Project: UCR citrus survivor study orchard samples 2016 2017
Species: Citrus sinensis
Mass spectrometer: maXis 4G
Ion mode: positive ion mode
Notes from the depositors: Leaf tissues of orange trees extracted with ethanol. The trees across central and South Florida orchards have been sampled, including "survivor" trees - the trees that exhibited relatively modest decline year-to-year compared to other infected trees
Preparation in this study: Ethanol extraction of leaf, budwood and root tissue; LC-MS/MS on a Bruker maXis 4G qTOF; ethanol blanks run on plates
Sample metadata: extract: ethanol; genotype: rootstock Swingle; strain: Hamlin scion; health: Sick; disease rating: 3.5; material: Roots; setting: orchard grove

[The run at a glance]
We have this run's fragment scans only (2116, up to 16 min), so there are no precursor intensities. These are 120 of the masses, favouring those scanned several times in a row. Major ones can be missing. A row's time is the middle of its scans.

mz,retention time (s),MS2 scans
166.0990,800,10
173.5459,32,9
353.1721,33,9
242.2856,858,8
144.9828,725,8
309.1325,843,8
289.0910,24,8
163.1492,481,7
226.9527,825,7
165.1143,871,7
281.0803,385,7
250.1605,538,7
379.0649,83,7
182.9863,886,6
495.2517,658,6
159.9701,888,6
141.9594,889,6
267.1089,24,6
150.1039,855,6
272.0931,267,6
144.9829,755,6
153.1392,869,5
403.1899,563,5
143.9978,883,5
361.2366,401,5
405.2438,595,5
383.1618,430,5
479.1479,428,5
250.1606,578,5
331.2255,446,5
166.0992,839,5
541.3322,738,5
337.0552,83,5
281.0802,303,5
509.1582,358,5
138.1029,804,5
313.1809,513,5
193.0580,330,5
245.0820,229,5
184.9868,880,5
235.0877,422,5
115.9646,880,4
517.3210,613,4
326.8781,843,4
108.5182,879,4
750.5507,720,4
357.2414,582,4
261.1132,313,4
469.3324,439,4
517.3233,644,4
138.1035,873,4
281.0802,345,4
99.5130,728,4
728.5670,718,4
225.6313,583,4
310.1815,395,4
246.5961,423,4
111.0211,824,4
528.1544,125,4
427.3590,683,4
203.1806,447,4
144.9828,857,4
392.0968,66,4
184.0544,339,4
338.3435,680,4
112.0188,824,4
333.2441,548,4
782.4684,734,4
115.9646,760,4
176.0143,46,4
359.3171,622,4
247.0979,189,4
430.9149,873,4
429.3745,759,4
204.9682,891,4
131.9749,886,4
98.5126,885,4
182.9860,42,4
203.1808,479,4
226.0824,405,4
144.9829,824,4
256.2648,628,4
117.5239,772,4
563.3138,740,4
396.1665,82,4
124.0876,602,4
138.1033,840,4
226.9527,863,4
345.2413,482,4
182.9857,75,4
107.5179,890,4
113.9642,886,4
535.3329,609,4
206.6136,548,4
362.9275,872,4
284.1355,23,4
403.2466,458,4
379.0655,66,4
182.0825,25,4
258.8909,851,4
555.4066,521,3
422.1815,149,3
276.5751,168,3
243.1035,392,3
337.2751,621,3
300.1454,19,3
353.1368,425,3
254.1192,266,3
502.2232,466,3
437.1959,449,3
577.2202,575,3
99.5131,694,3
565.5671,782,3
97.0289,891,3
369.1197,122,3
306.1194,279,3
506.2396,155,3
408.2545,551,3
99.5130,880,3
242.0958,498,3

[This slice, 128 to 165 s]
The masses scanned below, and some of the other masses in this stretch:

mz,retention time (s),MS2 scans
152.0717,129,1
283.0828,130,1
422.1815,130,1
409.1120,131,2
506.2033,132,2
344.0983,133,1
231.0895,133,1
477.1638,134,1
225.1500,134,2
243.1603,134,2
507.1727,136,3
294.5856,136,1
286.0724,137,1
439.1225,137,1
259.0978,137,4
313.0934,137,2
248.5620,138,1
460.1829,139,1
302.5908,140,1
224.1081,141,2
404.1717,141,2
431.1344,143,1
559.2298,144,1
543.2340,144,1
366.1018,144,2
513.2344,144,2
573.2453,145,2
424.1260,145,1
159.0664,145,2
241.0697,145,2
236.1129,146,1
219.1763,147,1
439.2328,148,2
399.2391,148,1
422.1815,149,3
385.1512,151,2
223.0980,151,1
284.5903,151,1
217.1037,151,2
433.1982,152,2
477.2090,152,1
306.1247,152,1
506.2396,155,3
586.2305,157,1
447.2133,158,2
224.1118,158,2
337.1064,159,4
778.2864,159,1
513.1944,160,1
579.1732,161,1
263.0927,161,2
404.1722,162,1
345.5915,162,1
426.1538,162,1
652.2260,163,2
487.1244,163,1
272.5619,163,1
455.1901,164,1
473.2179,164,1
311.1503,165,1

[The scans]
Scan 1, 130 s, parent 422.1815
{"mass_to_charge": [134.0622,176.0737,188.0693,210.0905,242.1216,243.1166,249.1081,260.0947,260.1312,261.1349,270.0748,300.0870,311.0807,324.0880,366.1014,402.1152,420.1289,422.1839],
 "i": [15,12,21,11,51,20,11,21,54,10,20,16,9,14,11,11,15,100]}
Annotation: Ion C21H28NO8+, likely [M+H]+ of C21H27NO8; structure open.
Peaks:
- 243.1166 = C19H15+
- 260.0947 = C14H14NO4+ (C7H14O4 lost)
- 260.1312 = C15H18NO3+ (C6H10O5 lost)
- 324.0880 = C18H14NO5+
- 422.1839 = C21H28NO8+ precursor

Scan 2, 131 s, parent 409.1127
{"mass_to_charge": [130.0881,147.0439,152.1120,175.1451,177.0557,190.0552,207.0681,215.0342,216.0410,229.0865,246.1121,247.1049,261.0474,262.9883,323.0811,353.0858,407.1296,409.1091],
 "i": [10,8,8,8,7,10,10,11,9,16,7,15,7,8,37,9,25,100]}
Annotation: Tentative composition C17H22NaO10+. A better scan would help confirm this.

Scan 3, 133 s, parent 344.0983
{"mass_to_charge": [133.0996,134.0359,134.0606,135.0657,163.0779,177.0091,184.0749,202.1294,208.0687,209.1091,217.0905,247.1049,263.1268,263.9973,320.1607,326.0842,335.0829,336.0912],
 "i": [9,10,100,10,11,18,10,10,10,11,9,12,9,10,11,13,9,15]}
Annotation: No confident formula. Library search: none.

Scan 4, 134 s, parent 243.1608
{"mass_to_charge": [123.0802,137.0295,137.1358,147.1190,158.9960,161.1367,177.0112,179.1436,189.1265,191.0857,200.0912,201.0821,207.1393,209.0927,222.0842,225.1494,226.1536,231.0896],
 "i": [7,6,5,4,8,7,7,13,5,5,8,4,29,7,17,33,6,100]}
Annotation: Tentative composition C13H23O4+. Another ion of the same compound would help confirm this. Much of the strong signal is not assigned to this ion.

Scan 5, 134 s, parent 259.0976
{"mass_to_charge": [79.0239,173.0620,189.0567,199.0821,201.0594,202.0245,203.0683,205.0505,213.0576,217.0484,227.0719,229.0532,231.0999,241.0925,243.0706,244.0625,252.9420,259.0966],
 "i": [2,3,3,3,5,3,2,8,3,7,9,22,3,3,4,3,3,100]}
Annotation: Ion formula C15H15O4+; adduct and structure open.

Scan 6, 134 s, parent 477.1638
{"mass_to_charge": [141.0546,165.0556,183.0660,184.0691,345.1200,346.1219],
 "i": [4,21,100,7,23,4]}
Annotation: Ion C20H29O13+, likely [M+H]+ of C20H28O13; structure open.
Peaks:
- 141.0546 = C7H9O3+
- 165.0556 = C9H9O3+
- 183.0660 = C9H11O4+
- 345.1200 = C15H21O9+ (C5H8O4 lost)

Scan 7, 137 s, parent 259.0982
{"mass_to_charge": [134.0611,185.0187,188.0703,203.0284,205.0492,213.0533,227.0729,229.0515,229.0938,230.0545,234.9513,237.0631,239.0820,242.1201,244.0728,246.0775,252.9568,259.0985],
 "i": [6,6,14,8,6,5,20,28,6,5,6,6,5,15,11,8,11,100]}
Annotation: Tentative composition C15H15O4+.

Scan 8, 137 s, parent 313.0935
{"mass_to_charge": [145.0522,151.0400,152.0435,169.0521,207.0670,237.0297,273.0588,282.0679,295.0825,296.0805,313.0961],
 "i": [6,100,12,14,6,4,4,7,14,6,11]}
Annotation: Tentative composition C14H17O8+. A better scan would help confirm this.
Peaks:
- 151.0400 = C8H7O3+ (C6H10O5 lost)
- 207.0670 = C11H11O4+ (C3H6O4 lost)
- 295.0825 = C14H15O7+ (H2O lost)
- 313.0961 = C14H17O8+ precursor

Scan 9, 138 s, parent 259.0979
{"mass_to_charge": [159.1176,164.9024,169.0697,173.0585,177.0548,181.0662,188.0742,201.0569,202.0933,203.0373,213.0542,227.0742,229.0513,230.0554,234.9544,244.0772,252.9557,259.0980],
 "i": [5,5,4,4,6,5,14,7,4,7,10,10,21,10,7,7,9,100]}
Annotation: Ion formula C15H15O4+; adduct and structure open. A better scan would help confirm this.

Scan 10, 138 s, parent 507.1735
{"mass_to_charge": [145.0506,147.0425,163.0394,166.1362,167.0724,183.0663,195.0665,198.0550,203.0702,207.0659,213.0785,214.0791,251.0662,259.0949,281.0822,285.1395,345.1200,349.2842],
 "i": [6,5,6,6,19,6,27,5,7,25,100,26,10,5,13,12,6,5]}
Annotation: Tentative composition C21H31O14+. A better scan would help confirm this.
Peaks:
- 145.0506 = C6H9O4+
- 163.0394 = C9H7O3+
- 167.0724 = C9H11O3+
- 183.0663 = C9H11O4+
- 195.0665 = C10H11O4+
- 203.0702 = C12H11O3+
- 207.0659 = C11H11O4+
- 213.0785 = C10H13O5+
- 345.1200 = C15H21O9+ (C6H10O5 lost)

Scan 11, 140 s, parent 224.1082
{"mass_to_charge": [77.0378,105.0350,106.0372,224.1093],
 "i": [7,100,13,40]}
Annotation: Ion formula C15H14NO+; adduct and structure open. A better scan would help confirm this.
Peaks:
- 77.0378 = C6H5+ (C9H9NO lost)
- 105.0350 = C7H5O+ (C8H9N lost)
- 224.1093 = C15H14NO+ precursor

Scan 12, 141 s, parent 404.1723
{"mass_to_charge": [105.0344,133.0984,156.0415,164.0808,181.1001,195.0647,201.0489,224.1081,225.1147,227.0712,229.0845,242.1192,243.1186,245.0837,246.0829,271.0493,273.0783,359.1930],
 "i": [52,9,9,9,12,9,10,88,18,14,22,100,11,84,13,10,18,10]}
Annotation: Ion C21H26NO7+, likely [M+H]+ of C21H25NO7; structure open. A better scan would help confirm this.
Peaks:
- 105.0344 = C7H5O+
- 195.0647 = C10H11O4+
- 224.1081 = C15H14NO+ (C6H12O6 lost)
- 225.1147 = C12H17O4+ (C9H9NO3 lost)
- 227.0712 = C14H11O3+ (C7H15NO4 lost)
- 242.1192 = C15H16NO2+ (C6H10O5 lost)
- 243.1186 = C19H15+
- 245.0837 = C14H13O4+ (C7H13NO3 lost)
- 273.0783 = C15H13O5+ (C6H13NO2 lost)
Ranked candidates for C21H25NO7 [M+H]+:
- O=C(NCC(OC1OC(CO)C(O)C(O)C1O)c1ccccc1)c1ccccc1 0.44
- other 0.56

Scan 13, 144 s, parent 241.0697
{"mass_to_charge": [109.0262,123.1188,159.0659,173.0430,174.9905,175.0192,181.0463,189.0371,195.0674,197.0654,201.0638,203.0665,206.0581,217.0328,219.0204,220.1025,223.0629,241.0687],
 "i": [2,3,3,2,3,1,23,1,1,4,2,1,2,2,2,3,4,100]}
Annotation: Ion formula C9H14NaO6+; adduct and structure open. A better scan would help confirm this.

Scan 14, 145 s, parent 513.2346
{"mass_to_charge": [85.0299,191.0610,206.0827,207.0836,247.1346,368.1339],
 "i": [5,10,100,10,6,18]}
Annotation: Ion formula C25H37O11+; adduct and structure open. A better scan would help confirm this. Much of the strong signal is not assigned to this ion.

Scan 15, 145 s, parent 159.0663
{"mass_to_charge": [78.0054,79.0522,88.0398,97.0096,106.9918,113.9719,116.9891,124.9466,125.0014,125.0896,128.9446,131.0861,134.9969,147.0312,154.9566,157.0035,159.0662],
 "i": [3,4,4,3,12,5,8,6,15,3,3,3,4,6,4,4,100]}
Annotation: Tentative composition C7H11O4+. A better scan would help confirm this.

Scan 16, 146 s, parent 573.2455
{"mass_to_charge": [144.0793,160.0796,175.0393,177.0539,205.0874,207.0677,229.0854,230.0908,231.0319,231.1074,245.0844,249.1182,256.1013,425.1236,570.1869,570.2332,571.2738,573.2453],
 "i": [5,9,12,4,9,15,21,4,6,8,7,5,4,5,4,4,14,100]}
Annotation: Tentative composition C29H37N2O10+. A better scan would help confirm this.
Peaks:
- 175.0393 = C10H7O3+
- 205.0874 = C12H13O3+
- 207.0677 = C11H11O4+
- 229.0854 = C14H13O3+
- 573.2453 = C29H37N2O10+ precursor

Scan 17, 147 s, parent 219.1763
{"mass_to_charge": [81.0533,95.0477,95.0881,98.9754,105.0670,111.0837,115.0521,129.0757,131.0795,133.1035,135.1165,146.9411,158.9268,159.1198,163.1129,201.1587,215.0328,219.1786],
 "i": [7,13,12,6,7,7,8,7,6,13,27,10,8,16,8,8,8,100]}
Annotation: No confident formula. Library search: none.

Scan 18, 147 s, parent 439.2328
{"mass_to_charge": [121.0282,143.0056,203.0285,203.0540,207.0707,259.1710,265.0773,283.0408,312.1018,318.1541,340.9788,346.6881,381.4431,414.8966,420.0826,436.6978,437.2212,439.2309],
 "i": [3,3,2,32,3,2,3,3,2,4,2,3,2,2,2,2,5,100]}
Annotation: Tentative composition C21H36NaO8+. A better scan would help confirm this.
Peaks:
- 121.0282 = C7H5O2+
- 203.0540 = C6H12NaO6+
- 439.2309 = C21H36NaO8+ precursor

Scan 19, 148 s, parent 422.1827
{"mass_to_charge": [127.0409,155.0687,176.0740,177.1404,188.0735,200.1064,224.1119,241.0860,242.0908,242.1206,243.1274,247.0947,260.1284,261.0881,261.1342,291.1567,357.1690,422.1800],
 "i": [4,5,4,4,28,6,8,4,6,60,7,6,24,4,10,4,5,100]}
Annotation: Ion C21H28NO8+, likely [M+H]+ of C21H27NO8; structure open. Class: Quinolines and derivatives. A better scan would help confirm this.
Peaks:
- 127.0409 = C6H7O3+
- 200.1064 = C13H14NO+
- 241.0860 = C15H13O3+ (C6H15NO5 lost)
- 242.1206 = C15H16NO2+ (C6H12O6 lost)
- 260.1284 = C15H18NO3+ (C6H10O5 lost)
- 422.1800 = C21H28NO8+ precursor

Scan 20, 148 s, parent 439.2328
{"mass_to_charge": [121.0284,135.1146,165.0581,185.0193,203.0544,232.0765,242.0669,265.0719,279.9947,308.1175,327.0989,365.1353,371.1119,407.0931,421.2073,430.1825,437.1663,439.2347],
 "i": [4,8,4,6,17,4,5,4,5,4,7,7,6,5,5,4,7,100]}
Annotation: Tentative composition C21H36NaO8+. A better scan would help confirm this.

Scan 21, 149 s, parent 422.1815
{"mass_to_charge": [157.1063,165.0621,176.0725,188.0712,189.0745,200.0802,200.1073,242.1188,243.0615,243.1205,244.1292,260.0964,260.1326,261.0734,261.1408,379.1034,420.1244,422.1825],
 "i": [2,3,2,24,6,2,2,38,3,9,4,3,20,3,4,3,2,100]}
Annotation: Ion C21H28NO8+, likely [M+H]+ of C21H27NO8; structure open. A better scan would help confirm this.
Peaks:
- 176.0725 = C10H10NO2+
- 188.0712 = C11H10NO2+
- 200.1073 = C13H14NO+
- 242.1188 = C15H16NO2+ (C6H12O6 lost)
- 422.1825 = C21H28NO8+ precursor

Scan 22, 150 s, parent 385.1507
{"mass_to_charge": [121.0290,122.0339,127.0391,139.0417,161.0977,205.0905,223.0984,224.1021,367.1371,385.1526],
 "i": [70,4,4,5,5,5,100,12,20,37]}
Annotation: Ion formula C18H25O9+; adduct and structure open.
Peaks:
- 121.0290 = C7H5O2+
- 127.0391 = C6H7O3+
- 161.0977 = C11H13O+
- 223.0984 = C12H15O4+ (C6H10O5 lost)
- 385.1526 = C18H25O9+ precursor

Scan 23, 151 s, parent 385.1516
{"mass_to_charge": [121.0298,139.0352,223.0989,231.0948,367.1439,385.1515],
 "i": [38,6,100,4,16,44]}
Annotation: Ion C18H25O9+, likely [M+H]+ of C18H24O9; structure open. A better scan would help confirm this.
Peaks:
- 121.0298 = C7H5O2+
- 223.0989 = C12H15O4+ (C6H10O5 lost)
- 367.1439 = C18H23O8+ (H2O lost)
- 385.1515 = C18H25O9+ precursor

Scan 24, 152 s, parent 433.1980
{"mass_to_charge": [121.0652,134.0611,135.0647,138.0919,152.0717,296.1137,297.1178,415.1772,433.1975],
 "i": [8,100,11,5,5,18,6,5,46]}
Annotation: Ion C22H29N2O7+, likely [M+H]+ of C22H28N2O7; structure open.
Peaks:
- 121.0652 = C8H9O+
- 134.0611 = C8H8NO+
- 138.0919 = C8H12NO+
- 152.0717 = C8H10NO2+
- 296.1137 = C14H18NO6+ (C8H11NO lost)
- 433.1975 = C22H29N2O7+ precursor
Ranked candidates for C22H28N2O7 [M+H]+:
- CNc1ccccc1C(=O)OCC1OC(Oc2ccc(CCN)cc2)C(O)C(O)C1O (in silico) 0.19
- other 0.81

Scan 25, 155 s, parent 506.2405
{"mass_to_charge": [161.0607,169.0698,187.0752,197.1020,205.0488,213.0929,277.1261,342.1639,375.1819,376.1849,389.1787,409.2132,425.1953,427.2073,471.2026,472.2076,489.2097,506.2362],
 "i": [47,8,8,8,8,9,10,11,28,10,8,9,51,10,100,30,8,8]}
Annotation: Tentative composition C26H36NO9+. A better scan would help confirm this.
Peaks:
- 161.0607 = C10H9O2+
- 187.0752 = C12H11O2+
- 197.1020 = C7H17O6+
- 205.0488 = C11H9O4+
- 213.0929 = C14H13O2+
- 277.1261 = C19H17O2+
- 375.1819 = C21H27O6+ (C5H9NO3 lost)
- 389.1787 = C25H25O4+
- 425.1953 = C25H29O6+
- 471.2026 = C26H31O8+ (H2O + NH3 lost)
- 506.2362 = C26H36NO9+ precursor

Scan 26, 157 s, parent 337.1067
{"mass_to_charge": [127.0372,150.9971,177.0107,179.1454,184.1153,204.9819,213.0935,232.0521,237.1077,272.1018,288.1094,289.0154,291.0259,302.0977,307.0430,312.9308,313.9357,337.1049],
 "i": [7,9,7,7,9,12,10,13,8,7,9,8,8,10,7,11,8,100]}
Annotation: Tentative composition C18H18NaO5+. Another ion of the same compound would help confirm this.

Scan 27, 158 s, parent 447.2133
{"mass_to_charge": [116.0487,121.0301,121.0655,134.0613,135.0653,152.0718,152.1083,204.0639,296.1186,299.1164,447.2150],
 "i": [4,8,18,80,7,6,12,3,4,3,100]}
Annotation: Ion C23H31N2O7+, likely [M+H]+ of C23H30N2O7; structure open.
Peaks:
- 116.0487 = C8H6N+
- 121.0301 = C7H5O2+
- 121.0655 = C8H9O+
- 134.0613 = C8H8NO+
- 152.0718 = C8H10NO2+
- 152.1083 = C9H14NO+
- 447.2150 = C23H31N2O7+ precursor
Ranked candidates for C23H30N2O7 [M+H]+:
- CNCCc1ccc(OC2OC(COC(=O)c3ccccc3NC)C(O)C(O)C2O)cc1 (in silico) 0.18
- other 0.82

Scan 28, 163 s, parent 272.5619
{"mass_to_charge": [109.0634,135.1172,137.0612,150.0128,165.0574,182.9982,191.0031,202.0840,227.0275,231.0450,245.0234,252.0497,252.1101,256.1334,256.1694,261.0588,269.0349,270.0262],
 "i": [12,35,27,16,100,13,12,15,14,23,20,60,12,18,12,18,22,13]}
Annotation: No confident formula. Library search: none.

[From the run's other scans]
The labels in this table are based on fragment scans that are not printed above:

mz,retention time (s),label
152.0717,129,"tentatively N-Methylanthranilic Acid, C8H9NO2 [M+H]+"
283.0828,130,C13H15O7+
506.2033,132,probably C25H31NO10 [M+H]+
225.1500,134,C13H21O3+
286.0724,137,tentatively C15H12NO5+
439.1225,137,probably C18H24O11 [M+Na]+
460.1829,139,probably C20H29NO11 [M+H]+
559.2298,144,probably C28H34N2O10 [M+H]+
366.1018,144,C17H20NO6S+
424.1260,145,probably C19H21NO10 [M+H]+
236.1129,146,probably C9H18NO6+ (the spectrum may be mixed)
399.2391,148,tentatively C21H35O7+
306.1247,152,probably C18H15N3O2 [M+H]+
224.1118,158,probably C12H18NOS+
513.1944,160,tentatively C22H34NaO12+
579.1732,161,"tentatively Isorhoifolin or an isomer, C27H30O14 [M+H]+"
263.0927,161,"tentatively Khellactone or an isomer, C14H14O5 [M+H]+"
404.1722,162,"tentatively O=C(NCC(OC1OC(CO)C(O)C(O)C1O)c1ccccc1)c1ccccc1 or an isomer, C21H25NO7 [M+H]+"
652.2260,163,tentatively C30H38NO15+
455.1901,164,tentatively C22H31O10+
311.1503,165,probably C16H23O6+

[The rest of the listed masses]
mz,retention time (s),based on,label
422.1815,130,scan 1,probably C21H27NO8 [M+H]+
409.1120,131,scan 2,tentatively C17H22NaO10+
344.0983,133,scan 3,unknown
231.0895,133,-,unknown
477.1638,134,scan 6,probably C20H28O13 [M+H]+
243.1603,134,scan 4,tentatively C13H23O4+ (the spectrum may be mixed)
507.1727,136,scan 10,tentatively C21H31O14+
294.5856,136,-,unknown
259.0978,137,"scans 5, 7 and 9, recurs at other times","probably C15H15O4+ (perhaps background, or a peak's tail)"
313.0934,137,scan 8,tentatively C14H17O8+
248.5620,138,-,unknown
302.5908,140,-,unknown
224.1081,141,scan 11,probably C15H14NO+
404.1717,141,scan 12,probably C21H25NO7 [M+H]+
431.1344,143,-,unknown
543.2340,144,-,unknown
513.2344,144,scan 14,probably C25H37O11+ (the spectrum may be mixed)
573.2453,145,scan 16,tentatively C29H37N2O10+
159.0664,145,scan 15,tentatively C7H11O4+
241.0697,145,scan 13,probably C9H14NaO6+
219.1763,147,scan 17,unknown
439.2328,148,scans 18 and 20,tentatively C21H36NaO8+
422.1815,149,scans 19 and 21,probably C21H27NO8 [M+H]+
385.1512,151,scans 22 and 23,probably C18H24O9 [M+H]+
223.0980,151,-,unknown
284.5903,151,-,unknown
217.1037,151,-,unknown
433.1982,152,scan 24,probably C22H28N2O7 [M+H]+
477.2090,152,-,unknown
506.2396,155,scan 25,tentatively C26H36NO9+
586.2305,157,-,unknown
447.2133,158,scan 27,probably C23H30N2O7 [M+H]+
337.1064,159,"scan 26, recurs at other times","tentatively C18H18NaO5+ (perhaps background, or a peak's tail)"
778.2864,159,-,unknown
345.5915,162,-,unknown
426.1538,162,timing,probably [M+Na]+ of the molecule that gives 404.1722 (C21H25NO7)
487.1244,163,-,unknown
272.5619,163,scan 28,unknown
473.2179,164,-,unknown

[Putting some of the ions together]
- At 162 s, 2 masses probably come from one molecule, tentatively O=C(NCC(OC1OC(CO)C(O)C(O)C1O)c1ccccc1)c1ccccc1 or an isomer (C21H25NO7): 404.1722 [M+H]+ and 426.1538 [M+Na]+.